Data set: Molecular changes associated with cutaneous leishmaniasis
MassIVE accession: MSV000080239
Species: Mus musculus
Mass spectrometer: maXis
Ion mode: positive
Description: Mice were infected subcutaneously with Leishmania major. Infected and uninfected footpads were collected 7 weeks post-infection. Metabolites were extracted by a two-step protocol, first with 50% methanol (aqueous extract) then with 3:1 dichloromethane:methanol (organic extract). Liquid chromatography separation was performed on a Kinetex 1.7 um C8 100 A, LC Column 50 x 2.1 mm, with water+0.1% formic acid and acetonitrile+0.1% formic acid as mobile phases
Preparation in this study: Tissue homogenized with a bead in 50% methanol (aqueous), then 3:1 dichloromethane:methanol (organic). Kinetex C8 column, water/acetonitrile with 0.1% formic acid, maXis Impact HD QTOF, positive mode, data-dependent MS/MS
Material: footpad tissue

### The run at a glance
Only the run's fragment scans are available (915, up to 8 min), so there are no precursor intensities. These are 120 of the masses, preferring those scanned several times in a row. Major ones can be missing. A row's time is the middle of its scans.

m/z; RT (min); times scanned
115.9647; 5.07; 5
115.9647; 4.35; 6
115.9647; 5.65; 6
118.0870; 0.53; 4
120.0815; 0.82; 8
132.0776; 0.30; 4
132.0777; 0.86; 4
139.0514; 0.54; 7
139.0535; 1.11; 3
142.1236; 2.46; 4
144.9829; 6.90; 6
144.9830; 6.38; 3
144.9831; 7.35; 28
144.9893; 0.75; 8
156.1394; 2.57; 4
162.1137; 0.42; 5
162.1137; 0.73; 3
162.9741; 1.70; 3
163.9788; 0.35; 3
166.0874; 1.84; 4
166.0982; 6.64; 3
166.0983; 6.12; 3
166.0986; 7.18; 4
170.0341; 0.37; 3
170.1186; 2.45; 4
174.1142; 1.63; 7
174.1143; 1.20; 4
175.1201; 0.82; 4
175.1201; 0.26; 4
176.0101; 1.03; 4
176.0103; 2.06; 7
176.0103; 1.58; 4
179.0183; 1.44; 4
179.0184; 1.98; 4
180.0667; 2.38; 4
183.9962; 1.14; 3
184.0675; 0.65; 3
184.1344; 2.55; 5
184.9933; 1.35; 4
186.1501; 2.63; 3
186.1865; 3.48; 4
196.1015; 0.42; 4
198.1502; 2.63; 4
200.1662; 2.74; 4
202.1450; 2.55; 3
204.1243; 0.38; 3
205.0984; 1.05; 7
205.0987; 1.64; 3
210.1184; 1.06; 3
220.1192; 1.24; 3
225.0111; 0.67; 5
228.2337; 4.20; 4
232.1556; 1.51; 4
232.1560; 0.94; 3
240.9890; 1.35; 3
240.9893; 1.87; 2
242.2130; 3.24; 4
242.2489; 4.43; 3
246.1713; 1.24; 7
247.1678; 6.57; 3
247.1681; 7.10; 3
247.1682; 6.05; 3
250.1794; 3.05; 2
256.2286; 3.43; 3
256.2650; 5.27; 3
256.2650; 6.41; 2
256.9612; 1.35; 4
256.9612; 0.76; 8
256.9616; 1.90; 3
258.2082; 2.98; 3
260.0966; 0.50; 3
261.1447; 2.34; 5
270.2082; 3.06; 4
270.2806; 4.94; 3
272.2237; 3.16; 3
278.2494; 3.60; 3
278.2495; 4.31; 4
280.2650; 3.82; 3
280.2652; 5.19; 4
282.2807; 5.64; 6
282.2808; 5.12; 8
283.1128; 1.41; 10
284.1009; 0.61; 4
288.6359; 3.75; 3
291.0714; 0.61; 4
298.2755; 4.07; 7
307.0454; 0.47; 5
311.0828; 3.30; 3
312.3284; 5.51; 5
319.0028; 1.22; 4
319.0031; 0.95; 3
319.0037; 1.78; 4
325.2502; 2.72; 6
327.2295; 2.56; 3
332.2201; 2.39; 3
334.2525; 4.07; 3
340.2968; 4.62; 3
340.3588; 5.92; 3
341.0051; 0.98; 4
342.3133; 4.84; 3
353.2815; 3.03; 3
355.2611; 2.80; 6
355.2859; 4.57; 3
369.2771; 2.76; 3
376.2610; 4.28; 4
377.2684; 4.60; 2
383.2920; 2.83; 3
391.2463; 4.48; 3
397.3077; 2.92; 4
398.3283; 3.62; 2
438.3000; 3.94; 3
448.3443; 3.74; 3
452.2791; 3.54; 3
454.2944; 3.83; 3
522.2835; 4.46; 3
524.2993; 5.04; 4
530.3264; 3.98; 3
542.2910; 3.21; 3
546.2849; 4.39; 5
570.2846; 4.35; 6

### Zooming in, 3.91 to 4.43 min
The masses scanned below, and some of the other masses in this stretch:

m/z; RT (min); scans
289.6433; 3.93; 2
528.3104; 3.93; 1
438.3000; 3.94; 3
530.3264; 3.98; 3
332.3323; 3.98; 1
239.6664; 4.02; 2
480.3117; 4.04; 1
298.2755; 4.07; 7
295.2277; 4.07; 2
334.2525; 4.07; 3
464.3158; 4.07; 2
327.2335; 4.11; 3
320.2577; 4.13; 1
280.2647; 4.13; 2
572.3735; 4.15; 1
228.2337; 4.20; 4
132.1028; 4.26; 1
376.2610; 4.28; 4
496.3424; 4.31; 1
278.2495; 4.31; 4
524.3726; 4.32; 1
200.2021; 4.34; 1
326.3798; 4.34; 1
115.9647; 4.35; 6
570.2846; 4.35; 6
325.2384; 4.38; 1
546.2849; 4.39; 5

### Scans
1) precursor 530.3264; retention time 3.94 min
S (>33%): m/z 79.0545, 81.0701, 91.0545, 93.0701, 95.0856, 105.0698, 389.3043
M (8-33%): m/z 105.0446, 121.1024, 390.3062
Ion formula C27H49NO7P+; adduct and structure open. Estimated probability 0.99. Class: Glycerophospholipids.
Peak formulas, by exact mass:
- 79.0545 C6H7+
- 81.0701 C6H9+
- 91.0545 C7H7+
- 93.0701 C7H9+
- 95.0856 C7H11+
- 105.0698 C8H9+
- 121.1024 C9H13+
- 389.3043 C25H41O3+

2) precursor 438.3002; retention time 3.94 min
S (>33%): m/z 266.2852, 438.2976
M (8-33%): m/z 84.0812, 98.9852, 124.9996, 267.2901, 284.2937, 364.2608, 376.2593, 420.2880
C21H44NO6P, [M+H]+: LPE O-16:1 or an isomer (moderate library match).
Peak formulas, by exact mass:
- 84.0812 C5H10N+
- 98.9852 H4O4P+
- 266.2852 C18H36N+
- 284.2937 C18H38NO+
- 364.2608 C18H39NO4P+
- 420.2880 C21H43NO5P+
- 438.2976 C21H45NO6P+ precursor

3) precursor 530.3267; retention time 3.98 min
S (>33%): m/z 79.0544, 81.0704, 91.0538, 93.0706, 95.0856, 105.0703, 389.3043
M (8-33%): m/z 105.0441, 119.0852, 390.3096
Ion formula C27H49NO7P+; adduct and structure open. Estimated probability 0.99. Class: Glycerophospholipids.
Peak formulas, by exact mass:
- 79.0544 C6H7+
- 81.0704 C6H9+
- 91.0538 C7H7+
- 93.0706 C7H9+
- 95.0856 C7H11+
- 105.0703 C8H9+
- 119.0852 C9H11+
- 389.3043 C25H41O3+

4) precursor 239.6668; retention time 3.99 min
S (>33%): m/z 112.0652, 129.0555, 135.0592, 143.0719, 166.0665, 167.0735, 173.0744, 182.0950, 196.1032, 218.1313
No formula scored well. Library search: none.

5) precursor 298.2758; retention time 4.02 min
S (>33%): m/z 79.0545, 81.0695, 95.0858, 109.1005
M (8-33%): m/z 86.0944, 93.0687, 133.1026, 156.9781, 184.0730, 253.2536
Ion formula C18H36NO2+; adduct and structure open. Some main peaks are unassigned, so the spectrum may be mixed.

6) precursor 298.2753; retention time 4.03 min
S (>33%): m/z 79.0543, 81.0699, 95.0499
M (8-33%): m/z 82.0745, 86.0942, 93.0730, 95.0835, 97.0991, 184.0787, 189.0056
Ion C18H36NO2+, likely [M+H]+ of C18H35NO2; structure open. Some main peaks are unassigned, so the spectrum may be mixed.

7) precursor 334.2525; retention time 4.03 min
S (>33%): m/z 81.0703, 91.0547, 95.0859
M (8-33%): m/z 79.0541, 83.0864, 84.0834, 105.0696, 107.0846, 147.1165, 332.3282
Small ions: 147.1165 C11H15+, 105.0696 C8H9+, 95.0859 C7H11+, 91.0547 C7H7+, 83.0864 C6H11+, 81.0703 C6H9+, 79.0541 C6H7+. Formula candidates: C24H32N+ 0.20. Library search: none.

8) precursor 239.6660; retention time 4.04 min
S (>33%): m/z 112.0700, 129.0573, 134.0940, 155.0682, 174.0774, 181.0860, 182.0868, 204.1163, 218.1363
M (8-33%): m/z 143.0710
No formula scored well. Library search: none.

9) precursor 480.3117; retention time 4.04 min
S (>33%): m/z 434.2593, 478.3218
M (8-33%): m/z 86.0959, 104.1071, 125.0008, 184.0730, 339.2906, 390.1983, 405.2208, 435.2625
Ion formula C23H47NO7P+; adduct and structure open. This scan alone may not settle the call. Some main peaks are unassigned, so the spectrum may be mixed.

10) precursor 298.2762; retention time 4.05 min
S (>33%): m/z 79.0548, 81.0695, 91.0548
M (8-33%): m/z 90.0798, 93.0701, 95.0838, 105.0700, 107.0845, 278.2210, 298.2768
Ion formula C18H36NO2+; adduct and structure open.

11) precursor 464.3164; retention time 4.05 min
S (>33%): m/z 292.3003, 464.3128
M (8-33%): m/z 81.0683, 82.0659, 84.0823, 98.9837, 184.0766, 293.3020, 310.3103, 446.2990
A weak lead: LPE O-18:2, C23H46NO6P, [M+H]+. Estimated probability 0.68.
Peak formulas, by exact mass:
- 82.0659 C5H8N+
- 98.9837 H4O4P+
- 184.0766 C12H10NO+
- 292.3003 C20H38N+
- 310.3103 C20H40NO+
- 464.3128 C23H47NO6P+ precursor

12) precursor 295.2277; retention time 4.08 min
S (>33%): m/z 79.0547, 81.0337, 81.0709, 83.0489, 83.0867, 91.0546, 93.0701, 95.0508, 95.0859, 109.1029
Ion formula C18H31O3+; adduct and structure open. This scan alone may not settle the call. Estimated probability 0.96.
Peak formulas, by exact mass:
- 79.0547 C6H7+
- 81.0337 C5H5O+
- 81.0709 C6H9+
- 83.0489 C5H7O+
- 83.0867 C6H11+
- 91.0546 C7H7+
- 93.0701 C7H9+
- 95.0859 C7H11+

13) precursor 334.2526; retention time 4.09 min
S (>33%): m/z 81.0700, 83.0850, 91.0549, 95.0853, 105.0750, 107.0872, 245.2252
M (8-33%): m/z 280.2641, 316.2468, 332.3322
Small ions: 95.0853 C7H11+, 91.0549 C7H7+, 83.0850 C6H11+, 81.0700 C6H9+. Formula candidates: C24H32N+ 0.13. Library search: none.

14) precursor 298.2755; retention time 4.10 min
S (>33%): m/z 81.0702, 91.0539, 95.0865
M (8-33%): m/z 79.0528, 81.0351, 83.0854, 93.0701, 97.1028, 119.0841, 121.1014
Ion C18H36NO2+, likely [M+NH4]+ of C18H32O2; structure open. Estimated probability 0.84.
Peak formulas, by exact mass:
- 81.0702 C6H9+
- 83.0854 C6H11+
- 91.0539 C7H7+
- 93.0701 C7H9+
- 95.0865 C7H11+
- 121.1014 C9H13+

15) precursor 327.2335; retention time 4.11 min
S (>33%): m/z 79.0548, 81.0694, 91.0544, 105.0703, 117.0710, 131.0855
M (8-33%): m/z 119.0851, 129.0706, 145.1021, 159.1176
Ion formula probably C22H31O2+. Estimated probability 0.83.
Structure candidates for C22H30O2 [M+H]+, most likely first:
- C#CC1OC12CCC1C3CC=C4CC(O)CCC4(C)C3CCC12C 14%
- 3b-Hydroxydesogestrel, C#CC1(O)CCC2C3CCC4=CC(O)CCC4C3C(=C)CC21CC 8%
- C#CC1=C2CC(O)C(C)CC2(C)C2CCC3(C)C(=O)CCC3C2C1 5%
- other 73%
Peak formulas, by exact mass:
- 79.0548 C6H7+
- 81.0694 C6H9+
- 91.0544 C7H7+
- 105.0703 C8H9+
- 117.0710 C9H9+
- 119.0851 C9H11+
- 129.0706 C10H9+
- 131.0855 C10H11+
- 145.1021 C11H13+
- 159.1176 C12H15+

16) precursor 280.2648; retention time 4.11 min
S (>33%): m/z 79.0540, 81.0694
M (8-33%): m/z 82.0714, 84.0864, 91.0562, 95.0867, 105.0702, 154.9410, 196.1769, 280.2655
Ion formula C18H34NO+; adduct and structure open. Some main peaks are unassigned, so the spectrum may be mixed.

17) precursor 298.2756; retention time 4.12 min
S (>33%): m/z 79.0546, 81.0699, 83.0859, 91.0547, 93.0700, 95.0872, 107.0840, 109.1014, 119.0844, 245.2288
Ion C18H36NO2+, likely [M+H]+ of C18H35NO2; structure open. Estimated probability 0.72.
Peak formulas, by exact mass:
- 79.0546 C6H7+
- 81.0699 C6H9+
- 83.0859 C6H11+
- 91.0547 C7H7+
- 93.0700 C7H9+
- 109.1014 C8H13+
- 119.0844 C9H11+

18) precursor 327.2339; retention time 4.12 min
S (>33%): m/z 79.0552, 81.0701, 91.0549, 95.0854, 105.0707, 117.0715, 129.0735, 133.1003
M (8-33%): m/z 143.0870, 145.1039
Ion formula C22H31O2+; adduct and structure open. Estimated probability 0.98.
Peak formulas, by exact mass:
- 79.0552 C6H7+
- 81.0701 C6H9+
- 91.0549 C7H7+
- 95.0854 C7H11+
- 105.0707 C8H9+
- 133.1003 C10H13+

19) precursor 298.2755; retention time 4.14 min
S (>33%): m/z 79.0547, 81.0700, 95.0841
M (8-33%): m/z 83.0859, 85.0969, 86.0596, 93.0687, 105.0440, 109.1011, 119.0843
Ion C18H36NO2+, likely [M+H]+ of C18H35NO2; structure open. Estimated probability 0.70.
Peak formulas, by exact mass:
- 79.0547 C6H7+
- 81.0700 C6H9+
- 83.0859 C6H11+
- 86.0596 C4H8NO+
- 109.1011 C8H13+

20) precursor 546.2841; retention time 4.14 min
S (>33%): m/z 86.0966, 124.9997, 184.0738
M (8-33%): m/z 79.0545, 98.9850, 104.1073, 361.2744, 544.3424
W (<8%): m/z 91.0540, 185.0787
Small ions: 104.1073 C5H14NO+, 91.0540 C7H7+, 86.0966 C5H12N+, 79.0545 C6H7+. No formula scored well. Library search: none.

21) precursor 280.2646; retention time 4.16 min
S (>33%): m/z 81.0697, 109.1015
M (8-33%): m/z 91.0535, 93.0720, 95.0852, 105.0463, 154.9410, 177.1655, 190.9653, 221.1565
Ion formula probably C18H34NO+. Some main peaks are unassigned, so the spectrum may be mixed.

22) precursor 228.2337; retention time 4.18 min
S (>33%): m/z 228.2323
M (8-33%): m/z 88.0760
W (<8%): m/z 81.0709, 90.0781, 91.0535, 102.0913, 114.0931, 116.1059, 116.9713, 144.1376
Ion C14H30NO+, likely [M+H]+ of C14H29NO; structure open.

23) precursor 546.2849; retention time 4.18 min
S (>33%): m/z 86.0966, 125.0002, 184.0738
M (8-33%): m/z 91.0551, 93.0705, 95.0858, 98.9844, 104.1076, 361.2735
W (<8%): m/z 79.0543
Ion formula probably C26H45NO9P+. This spectrum alone may not be enough to confirm it. Estimated probability 0.72.
Peak formulas, by exact mass:
- 79.0543 C6H7+
- 86.0966 C5H12N+
- 91.0551 C7H7+
- 93.0705 C7H9+
- 95.0858 C7H11+
- 98.9844 H4O4P+
- 104.1076 C5H14NO+
- 125.0002 C2H6O4P+
- 184.0738 C5H15NO4P+
- 361.2735 C23H37O3+

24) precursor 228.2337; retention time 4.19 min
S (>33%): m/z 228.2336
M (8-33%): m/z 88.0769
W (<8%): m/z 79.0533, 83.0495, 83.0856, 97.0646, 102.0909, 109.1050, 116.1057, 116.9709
[M+H]+ of C14H29NO; a weak lead is Tetradecanamide, CCCCCCCCCCCCCC(N)=O or something close to it. Estimated probability 0.58. Class: Fatty Acyls.
Peak formulas, by exact mass:
- 79.0533 C6H7+
- 83.0495 C5H7O+
- 83.0856 C6H11+
- 88.0769 C4H10NO+
- 97.0646 C6H9O+
- 102.0909 C5H12NO+
- 228.2336 C14H30NO+ precursor

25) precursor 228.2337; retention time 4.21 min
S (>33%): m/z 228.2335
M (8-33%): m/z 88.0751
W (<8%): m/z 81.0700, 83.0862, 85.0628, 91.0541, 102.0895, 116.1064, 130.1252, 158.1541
Likely Tetradecanamide, CCCCCCCCCCCCCC(N)=O or a close isomer (C14H29NO, [M+H]+). Estimated probability 0.77. Class: Fatty Acyls.
Peak formulas, by exact mass:
- 81.0700 C6H9+
- 83.0862 C6H11+
- 88.0751 C4H10NO+
- 116.1064 C6H14NO+
- 158.1541 C9H20NO+
- 228.2335 C14H30NO+ precursor

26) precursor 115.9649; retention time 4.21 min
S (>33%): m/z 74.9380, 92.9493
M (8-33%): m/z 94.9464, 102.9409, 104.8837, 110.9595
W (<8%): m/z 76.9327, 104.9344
Likely inorganic or metal-containing ion. Estimated probability 0.80.

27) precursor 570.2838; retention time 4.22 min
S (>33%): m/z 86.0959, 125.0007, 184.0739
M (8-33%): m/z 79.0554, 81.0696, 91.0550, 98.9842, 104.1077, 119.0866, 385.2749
Small ions: 119.0866 C9H11+, 104.1077 C5H14NO+, 91.0550 C7H7+, 86.0959 C5H12N+, 81.0696 C6H9+, 79.0554 C6H7+. No formula scored well. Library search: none.

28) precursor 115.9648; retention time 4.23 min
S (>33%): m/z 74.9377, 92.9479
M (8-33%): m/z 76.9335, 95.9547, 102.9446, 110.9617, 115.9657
Likely inorganic or metal-containing ion. Estimated probability 0.80.

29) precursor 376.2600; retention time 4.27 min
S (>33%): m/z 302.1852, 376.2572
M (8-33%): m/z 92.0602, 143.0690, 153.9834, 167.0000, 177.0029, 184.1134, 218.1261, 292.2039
Ion formula probably C21H34N3O3+. This scan alone may not settle the call.

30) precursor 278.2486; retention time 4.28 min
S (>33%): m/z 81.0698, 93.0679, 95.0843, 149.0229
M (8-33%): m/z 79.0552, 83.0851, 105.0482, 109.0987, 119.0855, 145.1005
Ion formula probably C18H32NO+. Some main peaks are unassigned, so the spectrum may be mixed.

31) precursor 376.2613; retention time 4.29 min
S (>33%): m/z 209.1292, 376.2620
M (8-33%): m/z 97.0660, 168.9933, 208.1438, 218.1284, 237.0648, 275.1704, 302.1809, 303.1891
Ion formula probably C21H34N3O3+. This scan alone may not settle the call.

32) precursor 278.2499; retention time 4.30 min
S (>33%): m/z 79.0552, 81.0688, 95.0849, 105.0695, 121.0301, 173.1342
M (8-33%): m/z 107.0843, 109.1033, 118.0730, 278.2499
Ion formula probably C18H32NO+.

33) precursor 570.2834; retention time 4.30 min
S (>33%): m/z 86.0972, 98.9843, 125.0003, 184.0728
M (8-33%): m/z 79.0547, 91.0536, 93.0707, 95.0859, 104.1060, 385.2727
A weak lead: LPS 22:6, C28H44NO9P, [M+H]+. This scan alone may not settle the call. Estimated probability 0.51.
Peak formulas, by exact mass:
- 79.0547 C6H7+
- 86.0972 C5H12N+
- 91.0536 C7H7+
- 93.0707 C7H9+
- 95.0859 C7H11+
- 98.9843 H4O4P+
- 104.1060 C5H14NO+
- 125.0003 C2H6O4P+
- 184.0728 C5H15NO4P+

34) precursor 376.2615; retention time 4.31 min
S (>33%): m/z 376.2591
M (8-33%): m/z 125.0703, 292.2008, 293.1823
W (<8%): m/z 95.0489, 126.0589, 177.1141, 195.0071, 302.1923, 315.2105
Ion formula probably C21H34N3O3+. This scan alone may not settle the call.

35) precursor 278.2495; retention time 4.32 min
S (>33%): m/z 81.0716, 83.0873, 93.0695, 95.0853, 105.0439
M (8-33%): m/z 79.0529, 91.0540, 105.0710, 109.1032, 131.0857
Ion formula C18H32NO+; adduct and structure open. Some main peaks are unassigned, so the spectrum may be mixed.

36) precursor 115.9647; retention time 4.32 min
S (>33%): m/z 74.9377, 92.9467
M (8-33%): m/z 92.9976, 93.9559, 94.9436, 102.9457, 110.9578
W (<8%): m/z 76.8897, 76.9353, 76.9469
Likely inorganic or metal-containing ion. Estimated probability 0.80.

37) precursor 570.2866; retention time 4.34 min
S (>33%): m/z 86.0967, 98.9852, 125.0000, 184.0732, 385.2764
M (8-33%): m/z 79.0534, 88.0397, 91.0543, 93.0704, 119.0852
A weak lead: LPS 22:6, C28H44NO9P, [M+H]+. This scan alone may not settle the call. Estimated probability 0.50.
Peak formulas, by exact mass:
- 79.0534 C6H7+
- 86.0967 C5H12N+
- 88.0397 C3H6NO2+
- 91.0543 C7H7+
- 93.0704 C7H9+
- 98.9852 H4O4P+
- 119.0852 C9H11+
- 125.0000 C2H6O4P+
- 184.0732 C5H15NO4P+
- 385.2764 C25H37O3+

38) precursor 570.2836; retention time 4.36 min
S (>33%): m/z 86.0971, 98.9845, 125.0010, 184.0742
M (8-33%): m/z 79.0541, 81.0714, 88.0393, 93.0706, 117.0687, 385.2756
A weak lead: LPS 22:6, C28H44NO9P, [M+H]+. This scan alone may not settle the call. Estimated probability 0.53.
Peak formulas, by exact mass:
- 79.0541 C6H7+
- 86.0971 C5H12N+
- 88.0393 C3H6NO2+
- 93.0706 C7H9+
- 98.9845 H4O4P+
- 125.0010 C2H6O4P+
- 184.0742 C5H15NO4P+
- 385.2756 C25H37O3+

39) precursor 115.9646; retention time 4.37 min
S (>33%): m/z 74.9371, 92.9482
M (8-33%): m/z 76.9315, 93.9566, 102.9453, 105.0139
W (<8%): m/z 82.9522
Likely inorganic or metal-containing ion. Estimated probability 0.80.

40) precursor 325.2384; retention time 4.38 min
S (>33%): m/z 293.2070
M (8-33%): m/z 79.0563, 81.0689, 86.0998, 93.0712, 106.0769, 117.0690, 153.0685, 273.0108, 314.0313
Ion formula probably C19H33O4+. This scan alone may not settle the call. Some main peaks are unassigned, so the spectrum may be mixed.

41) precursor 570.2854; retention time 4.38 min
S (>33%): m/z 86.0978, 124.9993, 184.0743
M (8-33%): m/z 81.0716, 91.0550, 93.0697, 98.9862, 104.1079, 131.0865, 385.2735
A weak lead: LPS 22:6, C28H44NO9P, [M+H]+. This scan alone may not settle the call. Estimated probability 0.52.
Peak formulas, by exact mass:
- 91.0550 C7H7+
- 93.0697 C7H9+
- 104.1079 C5H14NO+
- 124.9993 C2H6O4P+
- 131.0865 C10H11+
- 184.0743 C5H15NO4P+

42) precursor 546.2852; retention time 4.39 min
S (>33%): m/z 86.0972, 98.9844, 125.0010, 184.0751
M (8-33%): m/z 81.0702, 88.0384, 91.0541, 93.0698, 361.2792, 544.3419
Small ions: 93.0698 C7H9+, 91.0541 C7H7+, 88.0384 C3H6NO2+, 86.0972 C5H12N+, 81.0702 C6H9+. No formula scored well. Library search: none.

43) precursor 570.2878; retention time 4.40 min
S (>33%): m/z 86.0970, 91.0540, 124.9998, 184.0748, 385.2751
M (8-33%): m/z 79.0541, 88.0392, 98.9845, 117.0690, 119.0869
A weak lead: LPS 22:6, C28H44NO9P, [M+H]+. This scan alone may not settle the call. Estimated probability 0.51.
Peak formulas, by exact mass:
- 79.0541 C6H7+
- 86.0970 C5H12N+
- 88.0392 C3H6NO2+
- 91.0540 C7H7+
- 98.9845 H4O4P+
- 117.0690 C9H9+
- 119.0869 C9H11+
- 124.9998 C2H6O4P+
- 385.2751 C25H37O3+

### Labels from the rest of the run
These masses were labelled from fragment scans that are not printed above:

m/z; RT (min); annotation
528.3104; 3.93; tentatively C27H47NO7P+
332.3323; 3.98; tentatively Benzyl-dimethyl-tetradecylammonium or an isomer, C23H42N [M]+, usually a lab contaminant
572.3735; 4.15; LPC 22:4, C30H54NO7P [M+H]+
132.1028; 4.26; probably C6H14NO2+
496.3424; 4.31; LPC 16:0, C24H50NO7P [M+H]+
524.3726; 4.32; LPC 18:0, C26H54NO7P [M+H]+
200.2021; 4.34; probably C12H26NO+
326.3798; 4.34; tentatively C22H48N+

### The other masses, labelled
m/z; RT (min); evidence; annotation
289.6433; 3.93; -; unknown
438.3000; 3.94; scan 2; tentatively LPE O-16:1 or an isomer, C21H44NO6P [M+H]+
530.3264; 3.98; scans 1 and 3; C27H49NO7P+
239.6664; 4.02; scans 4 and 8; unknown
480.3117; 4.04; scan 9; probably C23H47NO7P+ (the spectrum may be mixed)
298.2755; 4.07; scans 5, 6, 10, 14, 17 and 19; probably C18H35NO2 [M+H]+ (the spectrum may be mixed)
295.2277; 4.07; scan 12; probably C18H31O3+
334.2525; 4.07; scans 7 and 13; unknown
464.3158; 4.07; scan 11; tentatively LPE O-18:2, C23H46NO6P [M+H]+
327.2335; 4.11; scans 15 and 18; tentatively C22H31O2+
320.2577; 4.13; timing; probably [M+Na]+ of the molecule that gives 298.2755 (C18H35NO2)
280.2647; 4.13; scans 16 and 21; probably C18H34NO+ (the spectrum may be mixed)
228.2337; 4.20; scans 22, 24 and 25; likely Tetradecanamide or an isomer, C14H29NO [M+H]+, usually a lab contaminant
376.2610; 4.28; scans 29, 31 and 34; tentatively C21H34N3O3+
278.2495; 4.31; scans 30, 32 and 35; tentatively C18H32NO+ (the spectrum may be mixed)
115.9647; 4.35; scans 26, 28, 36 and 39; probably an inorganic or metal-containing ion
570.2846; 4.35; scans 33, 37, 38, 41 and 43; tentatively LPS 22:6, C28H44NO9P [M+H]+
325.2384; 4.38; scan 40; tentatively C19H33O4+ (the spectrum may be mixed)
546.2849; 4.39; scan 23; tentatively C26H45NO9P+

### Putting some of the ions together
- At 4.07 min, 2 masses probably come from one molecule, C18H35NO2: 298.2755 [M+H]+ and 320.2577 [M+Na]+.